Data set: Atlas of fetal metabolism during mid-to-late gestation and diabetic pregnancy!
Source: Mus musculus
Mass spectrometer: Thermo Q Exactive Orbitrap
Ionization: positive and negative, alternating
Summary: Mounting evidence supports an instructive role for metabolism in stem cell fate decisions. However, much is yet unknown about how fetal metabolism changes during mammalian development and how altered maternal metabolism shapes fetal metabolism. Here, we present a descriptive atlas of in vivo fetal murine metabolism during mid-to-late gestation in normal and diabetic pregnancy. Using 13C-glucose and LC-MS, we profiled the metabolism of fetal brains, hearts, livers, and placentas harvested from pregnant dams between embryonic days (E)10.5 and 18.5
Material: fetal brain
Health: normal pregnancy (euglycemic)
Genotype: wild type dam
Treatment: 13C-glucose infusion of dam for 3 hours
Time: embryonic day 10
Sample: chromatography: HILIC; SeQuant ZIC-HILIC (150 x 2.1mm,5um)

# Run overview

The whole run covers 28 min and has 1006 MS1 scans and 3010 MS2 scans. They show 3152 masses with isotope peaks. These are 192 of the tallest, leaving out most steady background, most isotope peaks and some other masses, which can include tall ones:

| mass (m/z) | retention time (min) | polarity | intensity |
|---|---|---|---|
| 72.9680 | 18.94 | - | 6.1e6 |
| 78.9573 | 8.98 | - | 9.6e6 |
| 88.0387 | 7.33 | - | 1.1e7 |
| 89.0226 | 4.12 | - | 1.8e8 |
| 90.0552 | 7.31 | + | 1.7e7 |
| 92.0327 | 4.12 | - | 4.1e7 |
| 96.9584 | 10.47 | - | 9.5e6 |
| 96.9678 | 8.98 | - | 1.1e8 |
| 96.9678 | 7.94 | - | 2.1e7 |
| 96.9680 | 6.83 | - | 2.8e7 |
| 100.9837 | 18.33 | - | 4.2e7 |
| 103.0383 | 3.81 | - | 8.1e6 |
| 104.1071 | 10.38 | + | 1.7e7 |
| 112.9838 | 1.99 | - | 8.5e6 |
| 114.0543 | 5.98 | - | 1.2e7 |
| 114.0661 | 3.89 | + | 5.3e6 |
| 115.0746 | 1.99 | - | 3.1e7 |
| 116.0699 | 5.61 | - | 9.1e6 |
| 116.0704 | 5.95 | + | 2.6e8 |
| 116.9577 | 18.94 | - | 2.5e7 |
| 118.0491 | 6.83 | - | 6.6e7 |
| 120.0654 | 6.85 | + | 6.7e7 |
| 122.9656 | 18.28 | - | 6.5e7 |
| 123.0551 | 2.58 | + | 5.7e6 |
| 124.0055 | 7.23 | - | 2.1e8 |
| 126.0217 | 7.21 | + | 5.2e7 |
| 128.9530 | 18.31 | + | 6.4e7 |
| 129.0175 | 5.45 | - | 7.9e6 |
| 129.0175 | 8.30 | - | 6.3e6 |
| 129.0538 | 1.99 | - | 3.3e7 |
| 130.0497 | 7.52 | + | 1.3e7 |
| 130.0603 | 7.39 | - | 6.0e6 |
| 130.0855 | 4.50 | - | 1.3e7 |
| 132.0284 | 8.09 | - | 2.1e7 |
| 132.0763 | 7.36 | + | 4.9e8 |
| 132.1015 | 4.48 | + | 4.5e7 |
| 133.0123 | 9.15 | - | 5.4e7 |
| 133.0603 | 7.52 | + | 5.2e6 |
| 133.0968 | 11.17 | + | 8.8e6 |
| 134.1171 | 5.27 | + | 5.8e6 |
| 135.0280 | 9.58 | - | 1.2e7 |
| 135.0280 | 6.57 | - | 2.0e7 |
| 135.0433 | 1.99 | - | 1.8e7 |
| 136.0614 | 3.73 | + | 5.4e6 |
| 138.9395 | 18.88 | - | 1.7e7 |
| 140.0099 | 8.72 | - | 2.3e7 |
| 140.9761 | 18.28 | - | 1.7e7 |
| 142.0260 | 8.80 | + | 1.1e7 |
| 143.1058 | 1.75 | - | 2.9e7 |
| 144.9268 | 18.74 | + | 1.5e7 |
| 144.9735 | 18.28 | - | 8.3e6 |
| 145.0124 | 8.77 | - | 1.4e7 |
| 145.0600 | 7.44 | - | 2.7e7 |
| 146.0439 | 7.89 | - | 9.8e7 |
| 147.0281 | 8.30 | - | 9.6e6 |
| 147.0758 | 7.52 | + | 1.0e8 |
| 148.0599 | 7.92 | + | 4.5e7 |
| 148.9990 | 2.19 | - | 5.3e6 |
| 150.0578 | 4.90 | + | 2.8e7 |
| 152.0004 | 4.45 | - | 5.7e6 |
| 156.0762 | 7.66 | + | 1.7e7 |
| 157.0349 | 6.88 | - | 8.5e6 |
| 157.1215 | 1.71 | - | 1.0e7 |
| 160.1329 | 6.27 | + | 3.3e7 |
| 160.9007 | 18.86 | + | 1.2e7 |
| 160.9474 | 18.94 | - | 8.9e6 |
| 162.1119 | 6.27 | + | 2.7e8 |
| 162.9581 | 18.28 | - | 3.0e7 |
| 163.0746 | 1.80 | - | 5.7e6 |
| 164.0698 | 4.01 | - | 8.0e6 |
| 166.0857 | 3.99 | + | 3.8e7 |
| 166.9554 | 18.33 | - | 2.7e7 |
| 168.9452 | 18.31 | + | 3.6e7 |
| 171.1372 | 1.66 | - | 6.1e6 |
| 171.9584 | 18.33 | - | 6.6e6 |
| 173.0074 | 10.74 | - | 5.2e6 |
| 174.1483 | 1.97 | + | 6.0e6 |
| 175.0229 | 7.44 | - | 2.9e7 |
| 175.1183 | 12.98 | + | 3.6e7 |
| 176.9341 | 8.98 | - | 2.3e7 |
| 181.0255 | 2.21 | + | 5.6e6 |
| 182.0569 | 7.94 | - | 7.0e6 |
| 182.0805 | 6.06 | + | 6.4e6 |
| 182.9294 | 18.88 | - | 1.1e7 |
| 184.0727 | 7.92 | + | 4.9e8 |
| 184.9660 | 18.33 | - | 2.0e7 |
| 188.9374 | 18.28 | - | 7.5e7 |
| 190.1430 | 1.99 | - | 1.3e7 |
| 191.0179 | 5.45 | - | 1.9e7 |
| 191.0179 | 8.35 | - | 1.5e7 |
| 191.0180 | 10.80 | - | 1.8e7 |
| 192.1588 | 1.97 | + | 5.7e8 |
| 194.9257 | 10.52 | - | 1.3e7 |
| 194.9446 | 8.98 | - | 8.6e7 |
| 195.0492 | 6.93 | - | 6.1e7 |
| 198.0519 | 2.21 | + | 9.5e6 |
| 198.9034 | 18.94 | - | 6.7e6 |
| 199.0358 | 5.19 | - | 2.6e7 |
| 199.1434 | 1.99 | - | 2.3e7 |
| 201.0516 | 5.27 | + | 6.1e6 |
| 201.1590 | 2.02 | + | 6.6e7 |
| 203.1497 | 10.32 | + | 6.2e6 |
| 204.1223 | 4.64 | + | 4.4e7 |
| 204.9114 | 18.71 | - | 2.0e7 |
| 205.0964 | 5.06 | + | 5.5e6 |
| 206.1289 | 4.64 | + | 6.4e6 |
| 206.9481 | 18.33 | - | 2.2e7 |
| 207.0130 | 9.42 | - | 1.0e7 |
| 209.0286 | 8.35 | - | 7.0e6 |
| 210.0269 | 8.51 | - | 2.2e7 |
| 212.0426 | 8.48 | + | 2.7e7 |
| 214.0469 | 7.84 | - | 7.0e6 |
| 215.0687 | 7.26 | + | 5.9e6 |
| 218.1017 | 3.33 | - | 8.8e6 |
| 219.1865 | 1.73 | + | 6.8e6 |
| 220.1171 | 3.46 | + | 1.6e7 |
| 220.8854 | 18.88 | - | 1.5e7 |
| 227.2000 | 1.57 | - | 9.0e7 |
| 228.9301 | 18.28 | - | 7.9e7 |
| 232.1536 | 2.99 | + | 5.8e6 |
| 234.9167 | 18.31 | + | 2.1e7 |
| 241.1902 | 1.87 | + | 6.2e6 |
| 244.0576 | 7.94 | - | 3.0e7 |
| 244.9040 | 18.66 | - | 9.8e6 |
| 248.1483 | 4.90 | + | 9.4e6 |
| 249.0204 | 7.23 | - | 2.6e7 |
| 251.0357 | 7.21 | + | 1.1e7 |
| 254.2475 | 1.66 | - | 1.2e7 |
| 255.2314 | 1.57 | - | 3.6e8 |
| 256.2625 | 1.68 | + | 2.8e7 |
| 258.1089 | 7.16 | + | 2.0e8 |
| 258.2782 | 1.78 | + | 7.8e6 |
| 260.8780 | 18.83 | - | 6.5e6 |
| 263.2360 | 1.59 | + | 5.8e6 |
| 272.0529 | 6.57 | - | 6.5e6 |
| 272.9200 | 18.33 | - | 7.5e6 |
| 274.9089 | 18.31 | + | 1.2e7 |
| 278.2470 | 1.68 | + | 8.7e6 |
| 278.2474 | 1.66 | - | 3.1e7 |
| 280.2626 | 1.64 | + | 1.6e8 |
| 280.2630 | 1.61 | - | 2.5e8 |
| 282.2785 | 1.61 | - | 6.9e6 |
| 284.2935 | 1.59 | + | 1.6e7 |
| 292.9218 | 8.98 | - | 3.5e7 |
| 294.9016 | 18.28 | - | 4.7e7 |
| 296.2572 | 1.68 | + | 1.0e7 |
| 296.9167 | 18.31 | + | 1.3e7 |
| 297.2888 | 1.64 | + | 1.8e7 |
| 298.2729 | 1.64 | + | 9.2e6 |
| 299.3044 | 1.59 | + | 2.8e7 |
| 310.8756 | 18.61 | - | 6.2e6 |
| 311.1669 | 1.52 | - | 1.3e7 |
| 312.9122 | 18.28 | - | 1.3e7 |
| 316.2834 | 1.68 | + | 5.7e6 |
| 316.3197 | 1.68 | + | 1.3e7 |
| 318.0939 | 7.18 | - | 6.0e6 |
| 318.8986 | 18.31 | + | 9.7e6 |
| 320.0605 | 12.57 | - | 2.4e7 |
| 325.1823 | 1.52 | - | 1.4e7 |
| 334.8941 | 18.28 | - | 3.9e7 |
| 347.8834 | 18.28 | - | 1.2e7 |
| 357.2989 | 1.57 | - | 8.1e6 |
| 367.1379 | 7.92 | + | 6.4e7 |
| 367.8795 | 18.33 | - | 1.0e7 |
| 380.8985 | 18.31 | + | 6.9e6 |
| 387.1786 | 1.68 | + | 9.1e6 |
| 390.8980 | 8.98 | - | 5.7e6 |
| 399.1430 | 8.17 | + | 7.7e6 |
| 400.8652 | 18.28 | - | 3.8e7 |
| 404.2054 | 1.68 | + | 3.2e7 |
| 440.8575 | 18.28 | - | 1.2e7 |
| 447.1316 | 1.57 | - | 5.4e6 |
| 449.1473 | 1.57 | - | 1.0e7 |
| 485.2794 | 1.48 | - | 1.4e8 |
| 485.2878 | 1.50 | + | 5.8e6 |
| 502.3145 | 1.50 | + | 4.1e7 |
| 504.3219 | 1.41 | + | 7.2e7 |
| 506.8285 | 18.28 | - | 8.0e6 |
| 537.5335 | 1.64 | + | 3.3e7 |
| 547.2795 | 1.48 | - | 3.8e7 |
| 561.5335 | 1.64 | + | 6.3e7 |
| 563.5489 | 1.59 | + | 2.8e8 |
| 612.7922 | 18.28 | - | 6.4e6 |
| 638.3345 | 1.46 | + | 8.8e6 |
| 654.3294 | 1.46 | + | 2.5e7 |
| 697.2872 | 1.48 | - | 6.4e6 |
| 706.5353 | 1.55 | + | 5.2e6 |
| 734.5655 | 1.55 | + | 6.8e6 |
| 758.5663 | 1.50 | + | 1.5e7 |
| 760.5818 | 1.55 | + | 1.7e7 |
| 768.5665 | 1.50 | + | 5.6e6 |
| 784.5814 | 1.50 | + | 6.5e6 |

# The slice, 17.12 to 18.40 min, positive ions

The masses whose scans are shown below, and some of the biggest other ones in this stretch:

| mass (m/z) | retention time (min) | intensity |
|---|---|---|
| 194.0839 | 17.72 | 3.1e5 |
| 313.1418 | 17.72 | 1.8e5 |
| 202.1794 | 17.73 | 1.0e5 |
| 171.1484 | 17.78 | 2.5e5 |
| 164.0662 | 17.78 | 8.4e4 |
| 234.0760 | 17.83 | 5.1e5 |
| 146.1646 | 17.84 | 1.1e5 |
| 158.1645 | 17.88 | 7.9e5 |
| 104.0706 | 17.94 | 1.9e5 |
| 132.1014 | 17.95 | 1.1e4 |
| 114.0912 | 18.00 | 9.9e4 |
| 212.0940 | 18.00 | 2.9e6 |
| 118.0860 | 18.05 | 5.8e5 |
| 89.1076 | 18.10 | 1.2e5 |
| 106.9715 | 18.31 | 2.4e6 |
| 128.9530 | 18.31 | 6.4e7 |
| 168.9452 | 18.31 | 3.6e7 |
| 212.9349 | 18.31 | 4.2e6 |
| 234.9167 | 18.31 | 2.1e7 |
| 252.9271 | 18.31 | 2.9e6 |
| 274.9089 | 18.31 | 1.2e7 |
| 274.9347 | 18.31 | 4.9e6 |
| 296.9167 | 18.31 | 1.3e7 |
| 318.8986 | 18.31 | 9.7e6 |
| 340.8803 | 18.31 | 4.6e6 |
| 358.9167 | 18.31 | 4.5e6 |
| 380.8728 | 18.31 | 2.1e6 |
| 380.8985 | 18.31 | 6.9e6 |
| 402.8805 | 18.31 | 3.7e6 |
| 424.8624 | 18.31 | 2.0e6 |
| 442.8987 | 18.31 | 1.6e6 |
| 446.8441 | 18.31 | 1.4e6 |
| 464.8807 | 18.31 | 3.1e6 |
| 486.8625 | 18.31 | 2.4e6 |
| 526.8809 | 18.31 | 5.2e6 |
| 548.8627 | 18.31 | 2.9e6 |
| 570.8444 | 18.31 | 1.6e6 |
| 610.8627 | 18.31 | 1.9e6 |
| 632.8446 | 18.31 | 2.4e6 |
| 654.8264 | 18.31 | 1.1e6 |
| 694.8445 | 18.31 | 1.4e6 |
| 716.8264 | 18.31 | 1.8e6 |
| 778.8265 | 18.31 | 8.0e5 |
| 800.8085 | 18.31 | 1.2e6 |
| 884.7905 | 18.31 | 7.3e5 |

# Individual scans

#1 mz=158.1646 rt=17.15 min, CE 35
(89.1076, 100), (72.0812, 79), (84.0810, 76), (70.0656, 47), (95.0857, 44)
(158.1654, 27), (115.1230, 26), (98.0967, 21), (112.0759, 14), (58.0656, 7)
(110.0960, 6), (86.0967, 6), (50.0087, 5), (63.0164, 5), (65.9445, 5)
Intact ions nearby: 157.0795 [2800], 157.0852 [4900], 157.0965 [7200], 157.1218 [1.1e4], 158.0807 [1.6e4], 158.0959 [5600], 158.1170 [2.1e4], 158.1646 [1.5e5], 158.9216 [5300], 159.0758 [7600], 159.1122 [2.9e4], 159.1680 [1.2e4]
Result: Ion C8H20N3+, likely [M+H]+ of C8H19N3; structure open. Estimated probability 0.95. Class: Organonitrogen compounds.
Ranked candidates for C8H19N3 [M+H]+:
  NCC=CCNCCCCN (in silico) (15%)
  CNCCCNCC=CCN (in silico) (3%)
  none of these (82%)
Assigned peaks:
  58.0656: C3H8N+
  70.0656: C4H8N+
  72.0812: C4H10N+
  84.0810: C5H10N+
  86.0967: C5H12N+
  89.1076: C4H13N2+
  98.0967: C6H12N+
  115.1230: C6H15N2+
  158.1654: precursor

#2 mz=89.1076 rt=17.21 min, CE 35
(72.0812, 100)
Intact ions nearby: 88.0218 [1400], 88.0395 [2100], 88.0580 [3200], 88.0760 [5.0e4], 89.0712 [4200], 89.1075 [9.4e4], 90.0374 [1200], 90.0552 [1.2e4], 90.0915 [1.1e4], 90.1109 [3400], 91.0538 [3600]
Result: The ion is C4H13N2+. May be an in-source fragment. Estimated probability 1.00.
Assigned peaks:
  72.0812: C4H10N+

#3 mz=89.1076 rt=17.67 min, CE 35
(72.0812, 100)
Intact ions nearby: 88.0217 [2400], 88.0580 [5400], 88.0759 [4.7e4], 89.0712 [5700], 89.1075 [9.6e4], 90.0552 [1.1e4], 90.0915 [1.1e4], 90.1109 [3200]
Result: [M+H]+ of C4H12N2, probably Putrescine, NCCCCN. Estimated probability 0.83. Class: Organonitrogen compounds. This scan alone may not settle the call.
Ranked candidates for C4H12N2 [M+H]+:
  Putrescine, NCCCCN (83%)
  none of these (17%)
Assigned peaks:
  72.0812: C4H10N+

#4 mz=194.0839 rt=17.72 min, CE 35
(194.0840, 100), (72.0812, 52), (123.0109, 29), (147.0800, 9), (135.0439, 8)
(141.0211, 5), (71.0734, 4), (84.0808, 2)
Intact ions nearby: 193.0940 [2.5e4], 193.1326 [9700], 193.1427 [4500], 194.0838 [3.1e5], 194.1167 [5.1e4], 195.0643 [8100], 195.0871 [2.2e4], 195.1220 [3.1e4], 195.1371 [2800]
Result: Tentative composition C7H16NO3S+. Estimated probability 0.77.
Assigned peaks:
  72.0812: C4H10N+
  123.0109: C3H7O3S+
  194.0840: precursor

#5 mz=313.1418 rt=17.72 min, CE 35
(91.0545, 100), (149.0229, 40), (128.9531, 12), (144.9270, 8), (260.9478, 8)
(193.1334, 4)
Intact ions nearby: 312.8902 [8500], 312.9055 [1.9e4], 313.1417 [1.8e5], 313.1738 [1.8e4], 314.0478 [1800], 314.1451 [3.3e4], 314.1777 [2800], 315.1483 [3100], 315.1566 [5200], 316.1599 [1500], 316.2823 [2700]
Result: [M+H]+ of C19H20O4; probably Benzyl butyl phthalate, CCCCOC(=O)c1ccccc1C(=O)OCc1ccccc1 or a near isomer. Estimated probability 0.85. Class: Benzene and substituted derivatives.
Assigned peaks:
  91.0545: C7H7+
  149.0229: C8H5O3+

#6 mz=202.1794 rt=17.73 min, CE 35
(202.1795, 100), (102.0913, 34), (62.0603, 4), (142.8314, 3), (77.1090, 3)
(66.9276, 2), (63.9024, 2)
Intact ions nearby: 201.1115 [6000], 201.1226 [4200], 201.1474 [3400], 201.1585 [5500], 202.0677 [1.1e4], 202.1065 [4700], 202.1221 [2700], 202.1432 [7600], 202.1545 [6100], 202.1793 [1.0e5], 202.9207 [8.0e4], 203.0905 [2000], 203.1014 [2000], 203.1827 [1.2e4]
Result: [M+H]+ of C11H23NO2, probably 4-Hydroxy-1-(2-hydroxyethyl)-2,2,6,6-tetramethylpiperidine, CC1(C)CC(O)CC(C)(C)N1CCO. Estimated probability 0.75. The spectrum may be mixed.
Ranked candidates for C11H23NO2 [M+H]+:
  4-Hydroxy-1-(2-hydroxyethyl)-2,2,6,6-tetramethylpiperidine, CC1(C)CC(O)CC(C)(C)N1CCO (75%)
  none of these (25%)
Assigned peaks:
  62.0603: C2H8NO+
  102.0913: C5H12NO+
  202.1795: precursor

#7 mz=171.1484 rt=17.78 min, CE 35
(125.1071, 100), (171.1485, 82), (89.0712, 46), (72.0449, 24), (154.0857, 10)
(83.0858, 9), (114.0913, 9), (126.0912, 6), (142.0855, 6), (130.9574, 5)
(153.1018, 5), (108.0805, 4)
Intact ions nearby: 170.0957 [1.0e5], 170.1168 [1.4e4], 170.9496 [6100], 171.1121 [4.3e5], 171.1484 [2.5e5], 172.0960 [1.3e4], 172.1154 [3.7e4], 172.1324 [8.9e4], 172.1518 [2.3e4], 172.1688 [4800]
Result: Ion C9H19N2O+, likely [M+H]+ of C9H18N2O; structure open. Estimated probability 0.80. The spectrum may be mixed.
Assigned peaks:
  72.0449: C3H6NO+
  83.0858: C6H11+
  89.0712: C3H9N2O+
  108.0805: C7H10N+
  114.0913: C6H12NO+
  125.1071: C7H13N2+
  126.0912: C7H12NO+
  171.1485: precursor

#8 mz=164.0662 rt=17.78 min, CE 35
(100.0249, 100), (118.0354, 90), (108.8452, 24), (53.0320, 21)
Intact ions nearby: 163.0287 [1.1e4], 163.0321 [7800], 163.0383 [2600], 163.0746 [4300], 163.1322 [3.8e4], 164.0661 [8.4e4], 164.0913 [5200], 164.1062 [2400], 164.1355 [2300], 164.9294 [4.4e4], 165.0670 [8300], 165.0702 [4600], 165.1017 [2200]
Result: Reads as magnesium adduct ion (MgC6H10N3O+). This scan alone may not settle the call. Estimated probability 0.86.

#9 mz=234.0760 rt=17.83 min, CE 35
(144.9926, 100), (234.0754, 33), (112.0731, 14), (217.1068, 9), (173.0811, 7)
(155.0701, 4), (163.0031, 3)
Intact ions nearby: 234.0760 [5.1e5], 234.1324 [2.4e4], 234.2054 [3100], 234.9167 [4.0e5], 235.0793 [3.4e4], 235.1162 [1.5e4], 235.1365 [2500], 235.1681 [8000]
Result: [M+Na]+ of C7H17NO4S; best candidate, uncertain: C[N+](C)(CCO)CCCS(=O)(=O)[O-]. Estimated probability 0.59.
Ranked candidates for C7H17NO4S [M+Na]+:
  C[N+](C)(CCO)CCCS(=O)(=O)[O-] (59%)
  none of these (41%)
Assigned peaks:
  112.0731: C4H11NNaO+
  144.9926: C3H6NaO3S+
  234.0754: precursor

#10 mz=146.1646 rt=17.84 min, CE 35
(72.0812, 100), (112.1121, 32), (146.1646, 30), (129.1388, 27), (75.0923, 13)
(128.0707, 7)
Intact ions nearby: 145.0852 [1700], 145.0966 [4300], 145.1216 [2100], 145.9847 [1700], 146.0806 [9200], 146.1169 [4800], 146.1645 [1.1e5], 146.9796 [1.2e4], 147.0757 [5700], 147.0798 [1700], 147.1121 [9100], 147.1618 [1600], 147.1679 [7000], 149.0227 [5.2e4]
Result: [M+H]+ of C7H19N3; probably spermidine, NCCCCNCCCN or a near isomer. Estimated probability 0.70.
Ranked candidates for C7H19N3 [M+H]+:
  spermidine, NCCCCNCCCN (39%)
  none of these (61%)
Assigned peaks:
  72.0812: C4H10N+
  75.0923: C3H11N2+
  129.1388: C7H17N2+
  146.1646: precursor

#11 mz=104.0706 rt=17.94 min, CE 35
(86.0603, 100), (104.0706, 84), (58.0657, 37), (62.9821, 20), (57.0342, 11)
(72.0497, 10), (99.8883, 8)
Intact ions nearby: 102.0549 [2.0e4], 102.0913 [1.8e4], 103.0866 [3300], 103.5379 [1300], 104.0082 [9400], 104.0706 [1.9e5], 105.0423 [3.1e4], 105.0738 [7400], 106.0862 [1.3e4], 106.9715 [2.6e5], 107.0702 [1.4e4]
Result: [M+H]+ of C4H9NO2; best candidate, uncertain: 3-aminoisobutanoic acid, CC(CN)C(=O)O. Estimated probability 0.61.
Ranked candidates for C4H9NO2 [M+H]+:
  3-aminoisobutanoic acid, CC(CN)C(=O)O (61%)
  none of these (39%)
Assigned peaks:
  57.0342: C3H5O+
  58.0657: C3H8N+
  86.0603: C4H8NO+
  104.0706: precursor

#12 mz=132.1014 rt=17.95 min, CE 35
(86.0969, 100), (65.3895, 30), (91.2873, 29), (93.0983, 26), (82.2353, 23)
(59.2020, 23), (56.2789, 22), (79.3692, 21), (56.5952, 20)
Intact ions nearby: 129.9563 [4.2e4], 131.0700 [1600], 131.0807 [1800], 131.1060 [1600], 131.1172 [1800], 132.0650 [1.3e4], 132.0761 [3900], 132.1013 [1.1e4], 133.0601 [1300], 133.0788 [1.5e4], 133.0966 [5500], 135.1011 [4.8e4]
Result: The ion is C6H14NO2+. This scan alone may not settle the call. Some main peaks are unassigned, so the spectrum may be mixed. The spectrum may be mixed.

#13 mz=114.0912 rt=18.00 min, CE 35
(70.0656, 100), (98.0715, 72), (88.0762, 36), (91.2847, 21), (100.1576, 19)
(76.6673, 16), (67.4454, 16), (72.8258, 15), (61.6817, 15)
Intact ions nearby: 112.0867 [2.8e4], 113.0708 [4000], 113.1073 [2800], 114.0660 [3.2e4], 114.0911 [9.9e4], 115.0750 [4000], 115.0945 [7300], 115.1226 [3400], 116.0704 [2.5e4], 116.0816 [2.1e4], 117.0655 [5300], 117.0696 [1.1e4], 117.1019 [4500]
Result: Tentative composition C6H12NO+. Estimated probability 0.85.
Assigned peaks:
  70.0656: C4H8N+
  88.0762: C4H10NO+

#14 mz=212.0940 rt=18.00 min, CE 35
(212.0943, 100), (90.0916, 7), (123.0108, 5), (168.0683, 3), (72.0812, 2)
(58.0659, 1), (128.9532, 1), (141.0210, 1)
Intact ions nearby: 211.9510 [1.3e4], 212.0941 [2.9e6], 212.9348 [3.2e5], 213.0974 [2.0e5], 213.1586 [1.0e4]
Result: The ion is C7H18NO4S+. Estimated probability 1.00. Class: Organic sulfonic acids and derivatives.
Assigned peaks:
  58.0659: C3H8N+
  72.0812: C4H10N+
  90.0916: C4H12NO+
  123.0108: C3H7O3S+
  141.0210: C3H9O4S+
  168.0683: C5H14NO3S+
  212.0943: precursor

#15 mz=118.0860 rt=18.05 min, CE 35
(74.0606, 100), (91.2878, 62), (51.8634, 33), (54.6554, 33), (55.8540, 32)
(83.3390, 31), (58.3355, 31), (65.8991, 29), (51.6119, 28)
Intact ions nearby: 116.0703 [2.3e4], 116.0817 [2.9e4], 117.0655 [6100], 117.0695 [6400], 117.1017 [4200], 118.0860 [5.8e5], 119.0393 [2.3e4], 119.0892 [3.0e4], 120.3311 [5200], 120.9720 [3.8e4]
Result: The ion is C5H12NO2+. This scan alone may not settle the call. Some main peaks are unassigned, so the spectrum may be mixed.

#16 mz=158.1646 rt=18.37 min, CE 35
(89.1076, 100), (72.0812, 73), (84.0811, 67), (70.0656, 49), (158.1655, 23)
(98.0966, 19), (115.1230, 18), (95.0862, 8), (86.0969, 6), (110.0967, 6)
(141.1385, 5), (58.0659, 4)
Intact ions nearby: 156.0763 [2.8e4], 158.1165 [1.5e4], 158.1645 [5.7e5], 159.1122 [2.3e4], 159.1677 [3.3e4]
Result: Ion C8H20N3+, likely [M+H]+ of C8H19N3; structure open. Estimated probability 0.96. Class: Organonitrogen compounds.
Ranked candidates for C8H19N3 [M+H]+:
  NCC=CCNCCCCN (in silico) (15%)
  CNCCCNCC=CCN (in silico) (3%)
  none of these (82%)
Assigned peaks:
  70.0656: C4H8N+
  72.0812: C4H10N+
  84.0811: C5H10N+
  86.0969: C5H12N+
  89.1076: C4H13N2+
  98.0966: C6H12N+
  115.1230: C6H15N2+
  141.1385: C8H17N2+
  158.1655: precursor

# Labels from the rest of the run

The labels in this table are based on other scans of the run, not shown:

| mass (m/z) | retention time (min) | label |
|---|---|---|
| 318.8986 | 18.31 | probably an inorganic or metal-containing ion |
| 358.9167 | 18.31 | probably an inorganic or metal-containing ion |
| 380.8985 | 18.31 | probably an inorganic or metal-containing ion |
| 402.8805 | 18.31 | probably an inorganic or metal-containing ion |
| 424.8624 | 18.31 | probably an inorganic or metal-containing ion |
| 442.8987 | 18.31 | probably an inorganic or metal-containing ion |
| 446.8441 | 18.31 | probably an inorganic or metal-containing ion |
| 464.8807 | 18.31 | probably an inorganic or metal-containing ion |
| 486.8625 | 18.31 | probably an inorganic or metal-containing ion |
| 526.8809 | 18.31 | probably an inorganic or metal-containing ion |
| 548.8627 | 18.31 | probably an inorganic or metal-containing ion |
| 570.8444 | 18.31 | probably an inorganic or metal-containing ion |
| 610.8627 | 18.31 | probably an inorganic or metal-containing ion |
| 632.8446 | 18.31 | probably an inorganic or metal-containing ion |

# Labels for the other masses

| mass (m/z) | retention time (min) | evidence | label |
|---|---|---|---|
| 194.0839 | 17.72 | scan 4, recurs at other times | tentatively C7H16NO3S+ (perhaps background, or a peak's tail) |
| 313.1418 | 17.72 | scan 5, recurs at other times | likely Benzyl butyl phthalate or an isomer, C19H20O4 [M+H]+, usually a lab contaminant (perhaps background, or a peak's tail) |
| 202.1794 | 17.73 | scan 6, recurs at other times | likely 4-Hydroxy-1-(2-hydroxyethyl)-2,2,6,6-tetramethylpiperidine, C11H23NO2 [M+H]+ (the spectrum may be mixed), usually a lab contaminant (perhaps background, or a peak's tail) |
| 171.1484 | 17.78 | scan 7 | probably C9H18N2O [M+H]+ (the spectrum may be mixed) |
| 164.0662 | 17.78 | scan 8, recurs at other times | probably a magnesium adduct ion (perhaps background, or a peak's tail) |
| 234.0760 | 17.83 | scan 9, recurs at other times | tentatively C[N+](C)(CCO)CCCS(=O)(=O)[O-], C7H17NO4S [M+Na]+, usually a lab contaminant (perhaps background, or a peak's tail) |
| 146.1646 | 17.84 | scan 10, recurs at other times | likely spermidine or an isomer, C7H19N3 [M+H]+ (perhaps background, or a peak's tail) |
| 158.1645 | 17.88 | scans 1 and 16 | probably C8H19N3 [M+H]+ |
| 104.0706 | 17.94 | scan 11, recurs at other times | tentatively 3-aminoisobutanoic acid, C4H9NO2 [M+H]+ (perhaps background, or a peak's tail) |
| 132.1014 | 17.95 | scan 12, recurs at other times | probably C6H14NO2+ (the spectrum may be mixed) (perhaps background, or a peak's tail) |
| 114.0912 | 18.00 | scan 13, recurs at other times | tentatively C6H12NO+ (perhaps background, or a peak's tail) |
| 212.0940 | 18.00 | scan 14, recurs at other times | C7H18NO4S+ (perhaps background, or a peak's tail) |
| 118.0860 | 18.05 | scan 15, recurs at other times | probably C5H12NO2+ (the spectrum may be mixed) (perhaps background, or a peak's tail) |
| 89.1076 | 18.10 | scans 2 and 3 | likely Putrescine, C4H12N2 [M+H]+ |
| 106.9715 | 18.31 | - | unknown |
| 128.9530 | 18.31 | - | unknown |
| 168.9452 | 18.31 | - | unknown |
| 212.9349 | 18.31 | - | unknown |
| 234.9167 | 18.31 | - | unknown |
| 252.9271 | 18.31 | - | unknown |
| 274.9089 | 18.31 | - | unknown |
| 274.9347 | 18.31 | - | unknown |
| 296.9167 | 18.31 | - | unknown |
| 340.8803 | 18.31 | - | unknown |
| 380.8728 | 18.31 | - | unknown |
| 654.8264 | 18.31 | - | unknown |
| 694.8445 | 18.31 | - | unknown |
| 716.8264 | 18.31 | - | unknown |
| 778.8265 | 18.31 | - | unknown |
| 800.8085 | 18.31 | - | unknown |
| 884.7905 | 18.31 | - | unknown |